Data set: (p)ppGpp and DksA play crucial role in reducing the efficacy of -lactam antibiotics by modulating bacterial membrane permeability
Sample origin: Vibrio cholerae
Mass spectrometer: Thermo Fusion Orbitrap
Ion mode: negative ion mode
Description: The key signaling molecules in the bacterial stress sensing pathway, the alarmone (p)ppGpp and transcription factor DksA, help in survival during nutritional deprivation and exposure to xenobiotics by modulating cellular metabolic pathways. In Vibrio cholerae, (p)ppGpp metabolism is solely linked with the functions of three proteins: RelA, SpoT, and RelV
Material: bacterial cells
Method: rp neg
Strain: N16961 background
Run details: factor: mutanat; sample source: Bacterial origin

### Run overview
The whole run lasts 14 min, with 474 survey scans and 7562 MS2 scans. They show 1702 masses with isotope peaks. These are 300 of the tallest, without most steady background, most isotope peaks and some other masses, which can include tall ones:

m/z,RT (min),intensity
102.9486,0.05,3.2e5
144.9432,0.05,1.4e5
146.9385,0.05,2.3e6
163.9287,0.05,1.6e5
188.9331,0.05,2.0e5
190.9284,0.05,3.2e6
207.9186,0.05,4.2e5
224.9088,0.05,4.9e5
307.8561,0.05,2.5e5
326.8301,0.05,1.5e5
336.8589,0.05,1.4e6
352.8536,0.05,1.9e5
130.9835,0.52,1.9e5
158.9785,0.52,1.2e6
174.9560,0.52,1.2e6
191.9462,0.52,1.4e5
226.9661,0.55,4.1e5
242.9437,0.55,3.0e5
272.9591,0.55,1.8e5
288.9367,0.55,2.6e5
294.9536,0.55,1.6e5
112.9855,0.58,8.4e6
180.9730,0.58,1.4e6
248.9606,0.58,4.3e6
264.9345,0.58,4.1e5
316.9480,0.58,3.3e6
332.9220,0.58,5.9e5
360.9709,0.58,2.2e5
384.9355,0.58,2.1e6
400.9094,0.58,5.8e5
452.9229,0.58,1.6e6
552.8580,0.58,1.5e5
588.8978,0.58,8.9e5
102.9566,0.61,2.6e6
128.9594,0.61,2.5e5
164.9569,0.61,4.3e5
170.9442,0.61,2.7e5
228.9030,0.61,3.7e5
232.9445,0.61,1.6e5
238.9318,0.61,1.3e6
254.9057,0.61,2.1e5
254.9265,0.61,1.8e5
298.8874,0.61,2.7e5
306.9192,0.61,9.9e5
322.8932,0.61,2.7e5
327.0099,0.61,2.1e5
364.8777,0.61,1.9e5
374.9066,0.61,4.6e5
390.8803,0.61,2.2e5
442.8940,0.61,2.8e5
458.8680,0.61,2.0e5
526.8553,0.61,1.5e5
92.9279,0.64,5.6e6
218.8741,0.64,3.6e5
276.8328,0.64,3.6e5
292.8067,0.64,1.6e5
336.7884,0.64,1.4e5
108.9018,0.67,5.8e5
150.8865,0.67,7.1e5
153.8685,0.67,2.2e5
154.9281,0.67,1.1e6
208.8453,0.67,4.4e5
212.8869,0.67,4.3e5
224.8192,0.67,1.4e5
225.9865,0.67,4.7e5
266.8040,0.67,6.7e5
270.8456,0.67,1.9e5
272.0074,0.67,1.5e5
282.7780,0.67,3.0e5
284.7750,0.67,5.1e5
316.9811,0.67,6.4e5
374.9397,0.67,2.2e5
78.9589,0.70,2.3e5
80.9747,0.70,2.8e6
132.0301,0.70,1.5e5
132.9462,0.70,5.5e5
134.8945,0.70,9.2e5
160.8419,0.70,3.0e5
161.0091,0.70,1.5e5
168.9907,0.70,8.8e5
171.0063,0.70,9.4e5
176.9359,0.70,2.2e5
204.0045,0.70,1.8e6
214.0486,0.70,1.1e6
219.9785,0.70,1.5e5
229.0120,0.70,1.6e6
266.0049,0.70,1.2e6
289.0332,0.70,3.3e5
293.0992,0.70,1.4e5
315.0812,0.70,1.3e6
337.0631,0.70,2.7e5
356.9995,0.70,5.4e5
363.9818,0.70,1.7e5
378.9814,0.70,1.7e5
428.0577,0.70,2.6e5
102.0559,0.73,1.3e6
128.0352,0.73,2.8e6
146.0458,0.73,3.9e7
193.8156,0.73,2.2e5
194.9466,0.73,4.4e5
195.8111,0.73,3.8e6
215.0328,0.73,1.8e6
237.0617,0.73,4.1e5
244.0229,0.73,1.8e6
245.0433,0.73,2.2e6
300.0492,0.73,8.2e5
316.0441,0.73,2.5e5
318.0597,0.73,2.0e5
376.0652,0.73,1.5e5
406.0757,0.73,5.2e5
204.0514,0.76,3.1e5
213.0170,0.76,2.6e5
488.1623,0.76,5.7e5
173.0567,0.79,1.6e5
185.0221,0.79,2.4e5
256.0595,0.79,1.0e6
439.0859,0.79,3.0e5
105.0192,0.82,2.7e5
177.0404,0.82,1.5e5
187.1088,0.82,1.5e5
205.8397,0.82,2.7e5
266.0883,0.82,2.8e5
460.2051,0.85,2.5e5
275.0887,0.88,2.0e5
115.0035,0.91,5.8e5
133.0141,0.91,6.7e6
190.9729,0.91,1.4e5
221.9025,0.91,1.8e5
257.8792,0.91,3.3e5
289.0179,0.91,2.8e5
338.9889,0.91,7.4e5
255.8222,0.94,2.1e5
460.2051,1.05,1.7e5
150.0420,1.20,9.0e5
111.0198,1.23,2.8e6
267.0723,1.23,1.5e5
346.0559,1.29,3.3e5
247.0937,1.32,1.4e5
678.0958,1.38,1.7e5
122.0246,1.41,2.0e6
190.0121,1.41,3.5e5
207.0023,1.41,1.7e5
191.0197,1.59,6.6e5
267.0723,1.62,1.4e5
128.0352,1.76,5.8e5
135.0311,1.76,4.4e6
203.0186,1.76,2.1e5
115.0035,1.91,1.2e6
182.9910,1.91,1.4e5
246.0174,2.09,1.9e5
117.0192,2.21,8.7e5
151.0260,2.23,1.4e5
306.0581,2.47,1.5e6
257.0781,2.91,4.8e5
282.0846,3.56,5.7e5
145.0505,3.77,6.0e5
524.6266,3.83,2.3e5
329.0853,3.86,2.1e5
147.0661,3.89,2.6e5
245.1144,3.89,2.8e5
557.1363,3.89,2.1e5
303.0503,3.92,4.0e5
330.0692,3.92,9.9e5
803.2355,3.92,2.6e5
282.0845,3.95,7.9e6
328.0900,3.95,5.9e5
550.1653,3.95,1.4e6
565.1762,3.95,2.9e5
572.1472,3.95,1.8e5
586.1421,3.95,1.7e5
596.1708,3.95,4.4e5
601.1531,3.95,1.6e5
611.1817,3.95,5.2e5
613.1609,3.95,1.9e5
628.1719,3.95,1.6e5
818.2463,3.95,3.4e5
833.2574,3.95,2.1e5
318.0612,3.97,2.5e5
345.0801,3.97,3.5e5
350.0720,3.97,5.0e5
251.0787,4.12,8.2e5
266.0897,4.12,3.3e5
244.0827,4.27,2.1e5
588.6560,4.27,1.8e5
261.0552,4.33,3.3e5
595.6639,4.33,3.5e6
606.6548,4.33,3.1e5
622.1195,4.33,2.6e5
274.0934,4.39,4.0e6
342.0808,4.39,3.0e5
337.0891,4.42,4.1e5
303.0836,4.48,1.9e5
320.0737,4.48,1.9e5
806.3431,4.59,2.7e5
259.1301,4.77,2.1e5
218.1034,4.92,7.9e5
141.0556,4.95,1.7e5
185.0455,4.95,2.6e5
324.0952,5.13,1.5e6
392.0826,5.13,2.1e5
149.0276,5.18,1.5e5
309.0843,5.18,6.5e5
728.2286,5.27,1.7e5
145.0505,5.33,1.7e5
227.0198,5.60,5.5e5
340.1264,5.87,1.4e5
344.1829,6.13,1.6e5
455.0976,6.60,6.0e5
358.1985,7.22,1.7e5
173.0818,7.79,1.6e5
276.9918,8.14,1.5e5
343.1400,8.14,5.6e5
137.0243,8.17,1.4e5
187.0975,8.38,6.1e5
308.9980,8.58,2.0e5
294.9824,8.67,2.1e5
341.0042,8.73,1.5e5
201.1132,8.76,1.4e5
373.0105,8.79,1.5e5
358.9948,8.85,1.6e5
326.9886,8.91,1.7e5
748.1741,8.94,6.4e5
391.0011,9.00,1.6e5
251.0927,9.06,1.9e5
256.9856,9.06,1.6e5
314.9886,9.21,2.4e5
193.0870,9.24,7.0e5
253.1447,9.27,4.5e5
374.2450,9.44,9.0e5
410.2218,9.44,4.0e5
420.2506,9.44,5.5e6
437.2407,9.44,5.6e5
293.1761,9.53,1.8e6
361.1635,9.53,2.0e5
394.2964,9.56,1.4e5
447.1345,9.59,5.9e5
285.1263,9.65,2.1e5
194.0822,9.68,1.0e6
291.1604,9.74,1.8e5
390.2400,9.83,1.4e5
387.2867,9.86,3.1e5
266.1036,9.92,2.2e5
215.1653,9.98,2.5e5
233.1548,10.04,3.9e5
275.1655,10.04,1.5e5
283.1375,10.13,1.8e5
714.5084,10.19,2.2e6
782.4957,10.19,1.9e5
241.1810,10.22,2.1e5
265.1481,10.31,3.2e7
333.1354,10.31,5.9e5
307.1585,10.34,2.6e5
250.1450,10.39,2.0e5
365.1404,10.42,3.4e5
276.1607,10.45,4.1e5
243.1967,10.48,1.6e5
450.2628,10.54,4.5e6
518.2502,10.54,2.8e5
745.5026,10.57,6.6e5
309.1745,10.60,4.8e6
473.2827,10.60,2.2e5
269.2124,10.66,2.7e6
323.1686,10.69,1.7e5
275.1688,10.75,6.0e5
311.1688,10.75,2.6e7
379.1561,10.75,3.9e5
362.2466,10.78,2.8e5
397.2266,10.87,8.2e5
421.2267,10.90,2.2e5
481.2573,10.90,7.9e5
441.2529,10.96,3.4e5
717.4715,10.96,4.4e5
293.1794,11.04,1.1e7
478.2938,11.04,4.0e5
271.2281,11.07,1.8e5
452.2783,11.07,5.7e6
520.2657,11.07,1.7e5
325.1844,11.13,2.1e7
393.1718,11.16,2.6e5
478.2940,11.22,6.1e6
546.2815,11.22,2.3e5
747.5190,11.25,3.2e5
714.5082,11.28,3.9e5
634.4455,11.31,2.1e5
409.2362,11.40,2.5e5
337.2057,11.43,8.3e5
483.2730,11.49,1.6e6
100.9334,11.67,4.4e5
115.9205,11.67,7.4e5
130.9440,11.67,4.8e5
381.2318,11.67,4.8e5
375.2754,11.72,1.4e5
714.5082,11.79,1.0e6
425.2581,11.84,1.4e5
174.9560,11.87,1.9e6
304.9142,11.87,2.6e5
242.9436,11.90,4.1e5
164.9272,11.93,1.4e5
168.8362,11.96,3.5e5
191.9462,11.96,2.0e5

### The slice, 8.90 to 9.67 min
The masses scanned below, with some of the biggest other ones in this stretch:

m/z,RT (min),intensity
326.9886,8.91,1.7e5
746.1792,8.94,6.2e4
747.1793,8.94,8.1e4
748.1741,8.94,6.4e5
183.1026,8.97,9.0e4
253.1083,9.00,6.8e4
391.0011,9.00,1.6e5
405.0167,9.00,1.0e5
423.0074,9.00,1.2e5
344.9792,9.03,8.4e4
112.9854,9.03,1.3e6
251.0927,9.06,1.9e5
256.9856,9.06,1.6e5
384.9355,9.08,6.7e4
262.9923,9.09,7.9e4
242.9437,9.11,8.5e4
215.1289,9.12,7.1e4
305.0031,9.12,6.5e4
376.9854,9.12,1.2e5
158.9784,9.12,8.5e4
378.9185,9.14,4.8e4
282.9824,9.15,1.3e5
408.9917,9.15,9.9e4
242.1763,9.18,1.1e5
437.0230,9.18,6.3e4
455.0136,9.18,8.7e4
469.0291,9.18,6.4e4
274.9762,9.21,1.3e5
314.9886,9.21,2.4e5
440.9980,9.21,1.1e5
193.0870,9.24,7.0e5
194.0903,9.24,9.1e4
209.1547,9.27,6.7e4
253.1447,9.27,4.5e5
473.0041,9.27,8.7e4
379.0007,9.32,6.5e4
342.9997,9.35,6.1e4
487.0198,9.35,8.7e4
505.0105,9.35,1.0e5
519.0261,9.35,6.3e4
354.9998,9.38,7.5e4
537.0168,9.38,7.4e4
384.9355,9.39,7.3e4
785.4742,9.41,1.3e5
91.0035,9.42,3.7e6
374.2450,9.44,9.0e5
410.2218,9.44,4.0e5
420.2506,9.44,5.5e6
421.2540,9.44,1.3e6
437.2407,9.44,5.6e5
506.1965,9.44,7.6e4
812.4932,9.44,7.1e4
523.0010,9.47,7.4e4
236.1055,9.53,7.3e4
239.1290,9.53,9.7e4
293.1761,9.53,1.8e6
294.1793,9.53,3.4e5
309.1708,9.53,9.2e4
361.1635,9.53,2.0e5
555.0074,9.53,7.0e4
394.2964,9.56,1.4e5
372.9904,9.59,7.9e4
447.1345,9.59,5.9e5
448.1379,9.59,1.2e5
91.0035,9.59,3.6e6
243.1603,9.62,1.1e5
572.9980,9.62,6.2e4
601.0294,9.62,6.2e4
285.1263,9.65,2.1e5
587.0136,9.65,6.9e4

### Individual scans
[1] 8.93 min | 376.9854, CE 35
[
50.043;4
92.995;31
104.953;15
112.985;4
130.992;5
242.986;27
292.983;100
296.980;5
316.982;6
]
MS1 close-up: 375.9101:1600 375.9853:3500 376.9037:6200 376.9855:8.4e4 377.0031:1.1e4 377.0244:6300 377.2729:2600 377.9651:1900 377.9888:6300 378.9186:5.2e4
Likely inorganic or metal-containing ion.

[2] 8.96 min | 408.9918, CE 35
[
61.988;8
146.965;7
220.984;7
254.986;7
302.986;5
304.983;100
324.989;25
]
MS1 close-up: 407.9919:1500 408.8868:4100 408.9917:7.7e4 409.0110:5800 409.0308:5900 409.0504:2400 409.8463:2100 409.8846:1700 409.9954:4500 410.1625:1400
Likely inorganic or metal-containing ion.

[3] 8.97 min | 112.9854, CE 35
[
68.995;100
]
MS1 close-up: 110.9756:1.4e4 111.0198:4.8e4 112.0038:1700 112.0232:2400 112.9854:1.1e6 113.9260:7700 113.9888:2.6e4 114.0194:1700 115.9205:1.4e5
[M-H]- of C2HF3O2, probably Trifluoroacetic acid, O=C(O)C(F)(F)F.
Peaks: m/z 68.995 CF3- (loss of CO2)
Possible structures for C2HF3O2 [M-H]- (probability): Trifluoroacetic acid, O=C(O)C(F)(F)F: 0.81; not listed: 0.19

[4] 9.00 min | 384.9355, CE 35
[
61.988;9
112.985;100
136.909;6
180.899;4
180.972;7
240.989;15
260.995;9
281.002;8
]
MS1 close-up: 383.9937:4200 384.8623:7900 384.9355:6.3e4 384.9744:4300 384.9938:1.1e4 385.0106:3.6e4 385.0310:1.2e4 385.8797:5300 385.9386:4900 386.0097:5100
Reads as salt cluster ion (C6O6F9Na2-). The spectrum may be mixed.

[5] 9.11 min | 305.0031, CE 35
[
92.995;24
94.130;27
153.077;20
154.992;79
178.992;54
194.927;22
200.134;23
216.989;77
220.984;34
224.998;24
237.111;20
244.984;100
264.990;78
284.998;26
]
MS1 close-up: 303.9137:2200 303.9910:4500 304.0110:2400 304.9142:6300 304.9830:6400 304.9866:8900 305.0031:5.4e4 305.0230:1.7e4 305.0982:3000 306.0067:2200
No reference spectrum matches. Formula: undetermined.

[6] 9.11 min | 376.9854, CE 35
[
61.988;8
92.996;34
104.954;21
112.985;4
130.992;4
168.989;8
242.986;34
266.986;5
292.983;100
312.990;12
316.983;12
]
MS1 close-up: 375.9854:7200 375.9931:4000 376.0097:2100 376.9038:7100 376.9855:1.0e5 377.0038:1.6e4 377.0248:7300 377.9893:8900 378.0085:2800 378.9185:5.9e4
Likely inorganic or metal-containing ion.

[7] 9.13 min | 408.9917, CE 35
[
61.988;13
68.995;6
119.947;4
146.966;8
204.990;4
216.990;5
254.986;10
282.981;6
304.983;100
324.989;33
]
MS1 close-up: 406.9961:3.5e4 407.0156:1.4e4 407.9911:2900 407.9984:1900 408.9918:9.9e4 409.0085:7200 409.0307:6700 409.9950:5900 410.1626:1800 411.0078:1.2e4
Likely inorganic or metal-containing ion.

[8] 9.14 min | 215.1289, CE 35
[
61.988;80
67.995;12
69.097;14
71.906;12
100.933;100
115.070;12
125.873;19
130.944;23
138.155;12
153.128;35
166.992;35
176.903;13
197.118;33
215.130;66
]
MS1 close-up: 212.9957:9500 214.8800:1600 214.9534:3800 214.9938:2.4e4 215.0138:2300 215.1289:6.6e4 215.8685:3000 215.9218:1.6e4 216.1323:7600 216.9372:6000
Composition C11H19O4-; not identified further. Much of the strong signal is not assigned to this ion.

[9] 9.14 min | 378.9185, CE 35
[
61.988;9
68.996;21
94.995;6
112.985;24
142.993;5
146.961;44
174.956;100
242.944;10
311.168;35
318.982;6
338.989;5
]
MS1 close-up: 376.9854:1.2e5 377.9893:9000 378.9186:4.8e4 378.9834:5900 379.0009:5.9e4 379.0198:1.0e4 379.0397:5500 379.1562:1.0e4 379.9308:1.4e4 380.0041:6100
Likely inorganic or metal-containing ion. The spectrum may be mixed.

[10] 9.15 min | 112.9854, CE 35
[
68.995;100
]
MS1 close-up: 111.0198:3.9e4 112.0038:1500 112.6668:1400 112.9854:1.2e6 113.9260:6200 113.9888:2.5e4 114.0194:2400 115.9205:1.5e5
[M-H]- of C2HF3O2, probably Trifluoroacetic acid, O=C(O)C(F)(F)F.
Peaks: m/z 68.995 CF3- (loss of CO2)
Possible structures for C2HF3O2 [M-H]- (probability): Trifluoroacetic acid, O=C(O)C(F)(F)F: 0.81; not listed: 0.19

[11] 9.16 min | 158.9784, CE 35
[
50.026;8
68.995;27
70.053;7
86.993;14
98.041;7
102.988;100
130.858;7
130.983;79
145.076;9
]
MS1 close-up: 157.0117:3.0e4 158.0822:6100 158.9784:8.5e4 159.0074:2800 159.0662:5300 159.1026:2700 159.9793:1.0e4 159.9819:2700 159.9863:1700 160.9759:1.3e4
Reads as magnesium adduct ion (MgC3H3O6-).

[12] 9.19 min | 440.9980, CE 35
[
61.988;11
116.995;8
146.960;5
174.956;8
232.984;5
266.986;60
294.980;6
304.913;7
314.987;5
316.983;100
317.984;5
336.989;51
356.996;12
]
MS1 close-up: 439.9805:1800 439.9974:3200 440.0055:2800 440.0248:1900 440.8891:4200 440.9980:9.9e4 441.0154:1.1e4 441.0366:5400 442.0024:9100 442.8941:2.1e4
Likely inorganic or metal-containing ion.

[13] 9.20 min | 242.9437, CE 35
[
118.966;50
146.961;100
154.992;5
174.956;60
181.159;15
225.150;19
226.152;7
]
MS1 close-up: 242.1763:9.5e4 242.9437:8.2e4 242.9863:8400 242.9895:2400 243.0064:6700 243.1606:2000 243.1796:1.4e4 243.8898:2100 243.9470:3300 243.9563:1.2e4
Likely inorganic or metal-containing ion. This scan alone may not settle the call.

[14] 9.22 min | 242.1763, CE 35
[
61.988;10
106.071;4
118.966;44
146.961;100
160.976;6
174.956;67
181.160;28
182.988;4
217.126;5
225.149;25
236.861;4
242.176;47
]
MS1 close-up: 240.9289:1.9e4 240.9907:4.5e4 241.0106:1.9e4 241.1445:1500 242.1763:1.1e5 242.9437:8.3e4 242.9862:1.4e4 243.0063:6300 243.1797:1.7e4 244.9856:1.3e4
C13H24NO3-; most likely C13H25NO3 as [M-H]-. No structure assigned. Much of the strong signal is not assigned to this ion.

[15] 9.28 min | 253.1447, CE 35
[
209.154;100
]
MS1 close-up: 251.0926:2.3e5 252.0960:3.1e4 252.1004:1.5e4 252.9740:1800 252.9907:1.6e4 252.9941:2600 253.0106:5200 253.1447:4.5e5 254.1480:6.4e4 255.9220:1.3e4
[M-H]- of C14H22O4; best candidate, uncertain: C=C1C(=O)OC(CCCCCCCC)C1C(=O)O.
Peaks: m/z 209.154 C13H21O2- (loss of CO2)
Possible structures for C14H22O4 [M-H]- (probability): C=C1C(=O)OC(CCCCCCCC)C1C(=O)O: 0.61; not listed: 0.39

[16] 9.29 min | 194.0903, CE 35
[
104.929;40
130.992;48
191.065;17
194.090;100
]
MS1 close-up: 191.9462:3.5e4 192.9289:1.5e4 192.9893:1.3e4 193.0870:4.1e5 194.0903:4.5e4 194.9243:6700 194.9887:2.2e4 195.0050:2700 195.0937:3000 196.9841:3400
Composition C11H13O3-; not identified further. What was isolated is the M+1 isotope of that ion.

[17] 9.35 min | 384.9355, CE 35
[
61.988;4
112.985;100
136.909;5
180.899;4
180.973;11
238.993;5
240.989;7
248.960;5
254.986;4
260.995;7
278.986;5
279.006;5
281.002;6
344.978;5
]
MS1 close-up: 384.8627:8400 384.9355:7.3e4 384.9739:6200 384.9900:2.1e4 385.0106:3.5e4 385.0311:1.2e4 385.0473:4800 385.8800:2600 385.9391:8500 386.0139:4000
Reads as salt cluster ion (C6O6F9Na2-). The spectrum may be mixed.

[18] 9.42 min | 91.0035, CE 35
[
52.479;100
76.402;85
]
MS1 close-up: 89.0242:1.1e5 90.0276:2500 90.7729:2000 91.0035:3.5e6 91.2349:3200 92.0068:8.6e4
Likely inorganic or metal-containing ion. This scan alone may not settle the call.

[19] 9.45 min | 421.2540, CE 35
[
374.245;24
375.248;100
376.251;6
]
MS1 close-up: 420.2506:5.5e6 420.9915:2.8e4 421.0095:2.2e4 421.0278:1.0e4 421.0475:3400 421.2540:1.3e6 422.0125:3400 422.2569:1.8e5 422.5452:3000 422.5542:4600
Composition C22H34N3O5-; not identified further. What was isolated is the M+1 isotope of that ion.

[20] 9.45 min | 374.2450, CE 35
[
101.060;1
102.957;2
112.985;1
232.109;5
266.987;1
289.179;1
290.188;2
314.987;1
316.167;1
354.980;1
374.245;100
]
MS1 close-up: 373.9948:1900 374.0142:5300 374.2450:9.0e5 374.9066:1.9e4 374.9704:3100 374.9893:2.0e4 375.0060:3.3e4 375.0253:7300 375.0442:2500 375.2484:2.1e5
[M-H]- of C21H33N3O3; best candidate, uncertain: CC(C)(C)C(=O)Nc1cc(NC(=O)C(C)(C)C)cc(NC(=O)C(C)(C)C)c1.
Peaks: m/z 374.245 C21H32N3O3- precursor; m/z 316.167 C17H22N3O3- (loss of C4H10); m/z 290.188 C16H24N3O2- (loss of C5H8O); m/z 289.179 C16H23N3O2-•; m/z 232.109 C12H14N3O2- (loss of C9H18O); m/z 101.060 C5H9O2-
Possible structures for C21H33N3O3 [M-H]- (probability): CC(C)(C)C(=O)Nc1cc(NC(=O)C(C)(C)C)cc(NC(=O)C(C)(C)C)c1: 0.61; CC(C)(C)C(=O)Nc1ccc(NC(=O)C(C)(C)C)c(NC(=O)C(C)(C)C)c1: 0.03; not listed: 0.36

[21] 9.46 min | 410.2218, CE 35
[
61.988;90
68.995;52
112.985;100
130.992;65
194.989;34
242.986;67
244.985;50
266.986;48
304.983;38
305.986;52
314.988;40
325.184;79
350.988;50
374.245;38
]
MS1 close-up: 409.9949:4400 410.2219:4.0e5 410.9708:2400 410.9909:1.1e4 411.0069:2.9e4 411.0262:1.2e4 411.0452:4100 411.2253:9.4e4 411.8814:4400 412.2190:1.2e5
Appears at about the same time as scan 20, and the two masses fit one molecule, C21H33N3O3, as [M-H]- there and [M+Cl]- here. So this ion is probably C21H33ClN3O3-.

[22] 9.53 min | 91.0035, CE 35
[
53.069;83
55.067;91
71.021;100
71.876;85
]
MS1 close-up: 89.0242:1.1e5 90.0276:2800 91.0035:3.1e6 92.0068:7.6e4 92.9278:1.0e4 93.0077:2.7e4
Likely inorganic or metal-containing ion. This scan alone may not settle the call.

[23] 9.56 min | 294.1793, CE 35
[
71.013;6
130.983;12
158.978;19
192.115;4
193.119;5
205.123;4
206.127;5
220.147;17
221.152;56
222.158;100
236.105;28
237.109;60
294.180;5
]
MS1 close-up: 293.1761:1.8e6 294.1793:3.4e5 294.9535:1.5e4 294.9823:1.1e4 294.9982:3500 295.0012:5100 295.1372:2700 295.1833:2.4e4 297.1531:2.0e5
Composition C17H25O4-; not identified further. What was isolated is the M+1 isotope of that ion.

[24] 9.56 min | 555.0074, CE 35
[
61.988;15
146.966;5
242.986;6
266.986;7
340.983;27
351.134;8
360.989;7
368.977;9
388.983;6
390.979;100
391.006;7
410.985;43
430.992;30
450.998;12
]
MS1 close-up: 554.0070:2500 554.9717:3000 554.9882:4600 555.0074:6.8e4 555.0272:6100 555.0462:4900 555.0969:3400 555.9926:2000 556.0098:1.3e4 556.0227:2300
Likely inorganic or metal-containing ion.

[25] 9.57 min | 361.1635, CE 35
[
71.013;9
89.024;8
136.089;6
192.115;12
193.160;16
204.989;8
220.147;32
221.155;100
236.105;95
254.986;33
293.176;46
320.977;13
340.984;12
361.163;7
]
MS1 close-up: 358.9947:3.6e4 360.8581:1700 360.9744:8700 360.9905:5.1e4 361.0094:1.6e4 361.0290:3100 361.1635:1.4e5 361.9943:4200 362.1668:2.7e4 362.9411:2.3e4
[M-H+HCOONa]- of C17H26O4; best candidate, uncertain: CC(C)(C)C1=CC(O)(CCC(=O)O)C=C(C(C)(C)C)C1=O. Another ion of the same compound would help confirm this.
Peaks: m/z 361.163 C18H26NaO6- precursor; m/z 293.176 C17H25O4- (loss of CHNaO2); m/z 236.105 C13H16O4-•; m/z 221.155 C14H21O2- (loss of C4H5NaO4); m/z 220.147 C14H20O2-•; m/z 193.160 C13H21O- (loss of C5H5NaO5); m/z 192.115 C12H16O2-•; m/z 89.024 C3H5O3-; m/z 71.013 C3H3O2-

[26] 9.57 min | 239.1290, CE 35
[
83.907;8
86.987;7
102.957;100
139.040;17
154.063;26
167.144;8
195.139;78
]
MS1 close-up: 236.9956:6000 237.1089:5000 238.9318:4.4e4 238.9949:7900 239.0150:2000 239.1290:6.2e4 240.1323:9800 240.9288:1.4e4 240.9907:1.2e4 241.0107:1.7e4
Composition C13H19O4-; not identified further.
Peaks: m/z 195.139 C12H19O2- (loss of CO2); m/z 167.144 C11H19O- (loss of C2O3); m/z 154.063 C8H10O3-•; m/z 139.040 C7H7O3- (loss of C6H12O)
Possible structures for C13H20O4 [M-H]- (probability): CC(C)CC(=O)C1=C(O)C(CC(C)C)OC1=O: 0.10; not listed: 0.90

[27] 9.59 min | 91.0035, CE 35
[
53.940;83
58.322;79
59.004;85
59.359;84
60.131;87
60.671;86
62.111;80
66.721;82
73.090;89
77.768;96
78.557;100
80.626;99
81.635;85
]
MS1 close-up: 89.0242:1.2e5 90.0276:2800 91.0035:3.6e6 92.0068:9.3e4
Likely inorganic or metal-containing ion. This scan alone may not settle the call.

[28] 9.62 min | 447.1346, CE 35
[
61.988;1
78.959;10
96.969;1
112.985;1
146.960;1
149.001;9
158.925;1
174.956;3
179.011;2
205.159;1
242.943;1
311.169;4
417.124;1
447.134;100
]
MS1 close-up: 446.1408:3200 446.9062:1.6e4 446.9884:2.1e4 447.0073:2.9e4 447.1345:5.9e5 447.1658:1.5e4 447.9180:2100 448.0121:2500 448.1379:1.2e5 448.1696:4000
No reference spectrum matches. Tentative formulas, best first: C19H29O8P2- 0.90. If right, neutral C19H30O8P2, [M-H]-. Under C19H29O8P2-: fragment formulas: 417.124 C18H27O7P2-, 205.159 C14H21O-, 179.011 C5H8O5P-, 174.956 CH5O6P2-, 149.001 C4H6O4P-, 96.969 H2O4P-, 78.959 O3P-.

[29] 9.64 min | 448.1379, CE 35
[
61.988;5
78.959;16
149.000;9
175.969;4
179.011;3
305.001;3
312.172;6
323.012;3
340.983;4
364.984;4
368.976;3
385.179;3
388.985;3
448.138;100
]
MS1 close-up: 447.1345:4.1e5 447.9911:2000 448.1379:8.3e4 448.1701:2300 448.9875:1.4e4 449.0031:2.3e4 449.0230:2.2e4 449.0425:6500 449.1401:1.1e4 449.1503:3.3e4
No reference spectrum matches. Tentative formulas, best first: C18H27NO10P- 0.30.

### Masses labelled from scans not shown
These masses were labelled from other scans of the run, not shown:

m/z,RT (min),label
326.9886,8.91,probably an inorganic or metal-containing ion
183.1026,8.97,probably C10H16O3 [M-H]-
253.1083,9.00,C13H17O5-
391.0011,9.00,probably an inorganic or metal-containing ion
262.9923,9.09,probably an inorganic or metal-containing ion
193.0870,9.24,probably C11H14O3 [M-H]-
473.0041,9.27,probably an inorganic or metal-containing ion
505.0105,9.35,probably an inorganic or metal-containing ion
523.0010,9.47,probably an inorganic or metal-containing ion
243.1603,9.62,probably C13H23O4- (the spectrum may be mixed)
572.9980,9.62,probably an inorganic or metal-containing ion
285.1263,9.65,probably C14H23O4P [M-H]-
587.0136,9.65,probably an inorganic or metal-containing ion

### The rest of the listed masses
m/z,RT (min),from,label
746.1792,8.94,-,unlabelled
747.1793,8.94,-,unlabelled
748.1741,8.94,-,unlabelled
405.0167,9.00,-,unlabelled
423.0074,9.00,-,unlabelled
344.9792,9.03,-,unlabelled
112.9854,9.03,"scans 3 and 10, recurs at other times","likely Trifluoroacetic acid, C2HF3O2 [M-H]-, usually a lab contaminant (perhaps background, or a peak's tail)"
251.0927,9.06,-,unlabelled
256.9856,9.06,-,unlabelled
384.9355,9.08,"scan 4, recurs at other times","probably a salt cluster ion (perhaps background, or a peak's tail)"
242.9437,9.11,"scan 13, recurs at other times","probably an inorganic or metal-containing ion (perhaps background, or a peak's tail)"
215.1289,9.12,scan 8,probably C11H19O4- (the spectrum may be mixed)
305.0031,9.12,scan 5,unlabelled
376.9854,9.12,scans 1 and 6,probably an inorganic or metal-containing ion
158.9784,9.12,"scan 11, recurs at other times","probably a magnesium adduct ion (perhaps background, or a peak's tail)"
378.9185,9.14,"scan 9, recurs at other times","probably an inorganic or metal-containing ion (perhaps background, or a peak's tail)"
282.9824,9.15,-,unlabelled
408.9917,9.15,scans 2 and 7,probably an inorganic or metal-containing ion
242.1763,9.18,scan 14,probably C13H25NO3 [M-H]- (the spectrum may be mixed)
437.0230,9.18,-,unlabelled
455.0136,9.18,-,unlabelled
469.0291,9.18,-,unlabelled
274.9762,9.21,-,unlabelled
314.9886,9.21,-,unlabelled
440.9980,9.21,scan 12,probably an inorganic or metal-containing ion
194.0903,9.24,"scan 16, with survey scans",probably an isotope peak of 193.0870
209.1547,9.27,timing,probably an in-source fragment of the molecule that gives 253.1447 (tentatively C=C1C(=O)OC(CCCCCCCC)C1C(=O)O)
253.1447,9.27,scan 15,"tentatively C=C1C(=O)OC(CCCCCCCC)C1C(=O)O, C14H22O4 [M-H]-"
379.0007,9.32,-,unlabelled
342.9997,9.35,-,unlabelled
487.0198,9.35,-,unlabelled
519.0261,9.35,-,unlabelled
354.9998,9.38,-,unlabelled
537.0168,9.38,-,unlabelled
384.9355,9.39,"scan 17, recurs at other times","probably a salt cluster ion (perhaps background, or a peak's tail)"
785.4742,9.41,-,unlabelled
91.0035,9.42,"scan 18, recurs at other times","probably an inorganic or metal-containing ion (perhaps background, or a peak's tail)"
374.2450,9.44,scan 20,"tentatively CC(C)(C)C(=O)Nc1cc(NC(=O)C(C)(C)C)cc(NC(=O)C(C)(C)C)c1, C21H33N3O3 [M-H]-, usually a lab contaminant"
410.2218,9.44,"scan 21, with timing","probably [M+Cl]- of the molecule that gives 374.2450 (C21H33N3O3), usually a lab contaminant"
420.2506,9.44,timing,"probably [M+HCOO]- of the molecule that gives 374.2450 (C21H33N3O3), usually a lab contaminant"
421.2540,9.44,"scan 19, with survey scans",probably an isotope peak of 420.2506
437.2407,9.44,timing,"probably [M+NO3]- of the molecule that gives 374.2450 (C21H33N3O3), usually a lab contaminant"
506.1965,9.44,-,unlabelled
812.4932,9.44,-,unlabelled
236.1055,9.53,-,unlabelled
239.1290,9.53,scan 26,C13H19O4-
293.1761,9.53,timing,"probably [M-H]- of the molecule that gives 361.1635 (tentatively CC(C)(C)C1=CC(O)(CCC(=O)O)C=C(C(C)(C)C)C1=O), usually a lab contaminant"
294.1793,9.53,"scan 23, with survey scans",probably an isotope peak of 293.1761
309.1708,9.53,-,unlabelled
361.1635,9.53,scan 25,"tentatively CC(C)(C)C1=CC(O)(CCC(=O)O)C=C(C(C)(C)C)C1=O, C17H26O4 [M-H+HCOONa]-, usually a lab contaminant"
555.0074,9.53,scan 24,probably an inorganic or metal-containing ion
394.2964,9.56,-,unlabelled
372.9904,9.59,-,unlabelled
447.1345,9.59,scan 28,unlabelled
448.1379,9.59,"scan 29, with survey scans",probably an isotope peak of 447.1345
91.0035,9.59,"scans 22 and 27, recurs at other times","probably an inorganic or metal-containing ion (perhaps background, or a peak's tail)"
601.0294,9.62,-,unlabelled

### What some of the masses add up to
- At 9.27 min, 2 masses probably come from one molecule, tentatively C=C1C(=O)OC(CCCCCCCC)C1C(=O)O (C14H22O4): 253.1447 [M-H]- and 209.1547 fragment.
- At 9.44 min, 4 masses probably come from one molecule, tentatively CC(C)(C)C(=O)Nc1cc(NC(=O)C(C)(C)C)cc(NC(=O)C(C)(C)C)c1 (C21H33N3O3), usually a lab contaminant: 374.2450 [M-H]-, 420.2506 [M+HCOO]-, 410.2218 [M+Cl]- and 437.2407 [M+NO3]-.
- At 9.53 min, 2 masses probably come from one molecule, tentatively CC(C)(C)C1=CC(O)(CCC(=O)O)C=C(C(C)(C)C)C1=O (C17H26O4), usually a lab contaminant: 361.1635 [M-H+HCOONa]- and 293.1761 [M-H]-.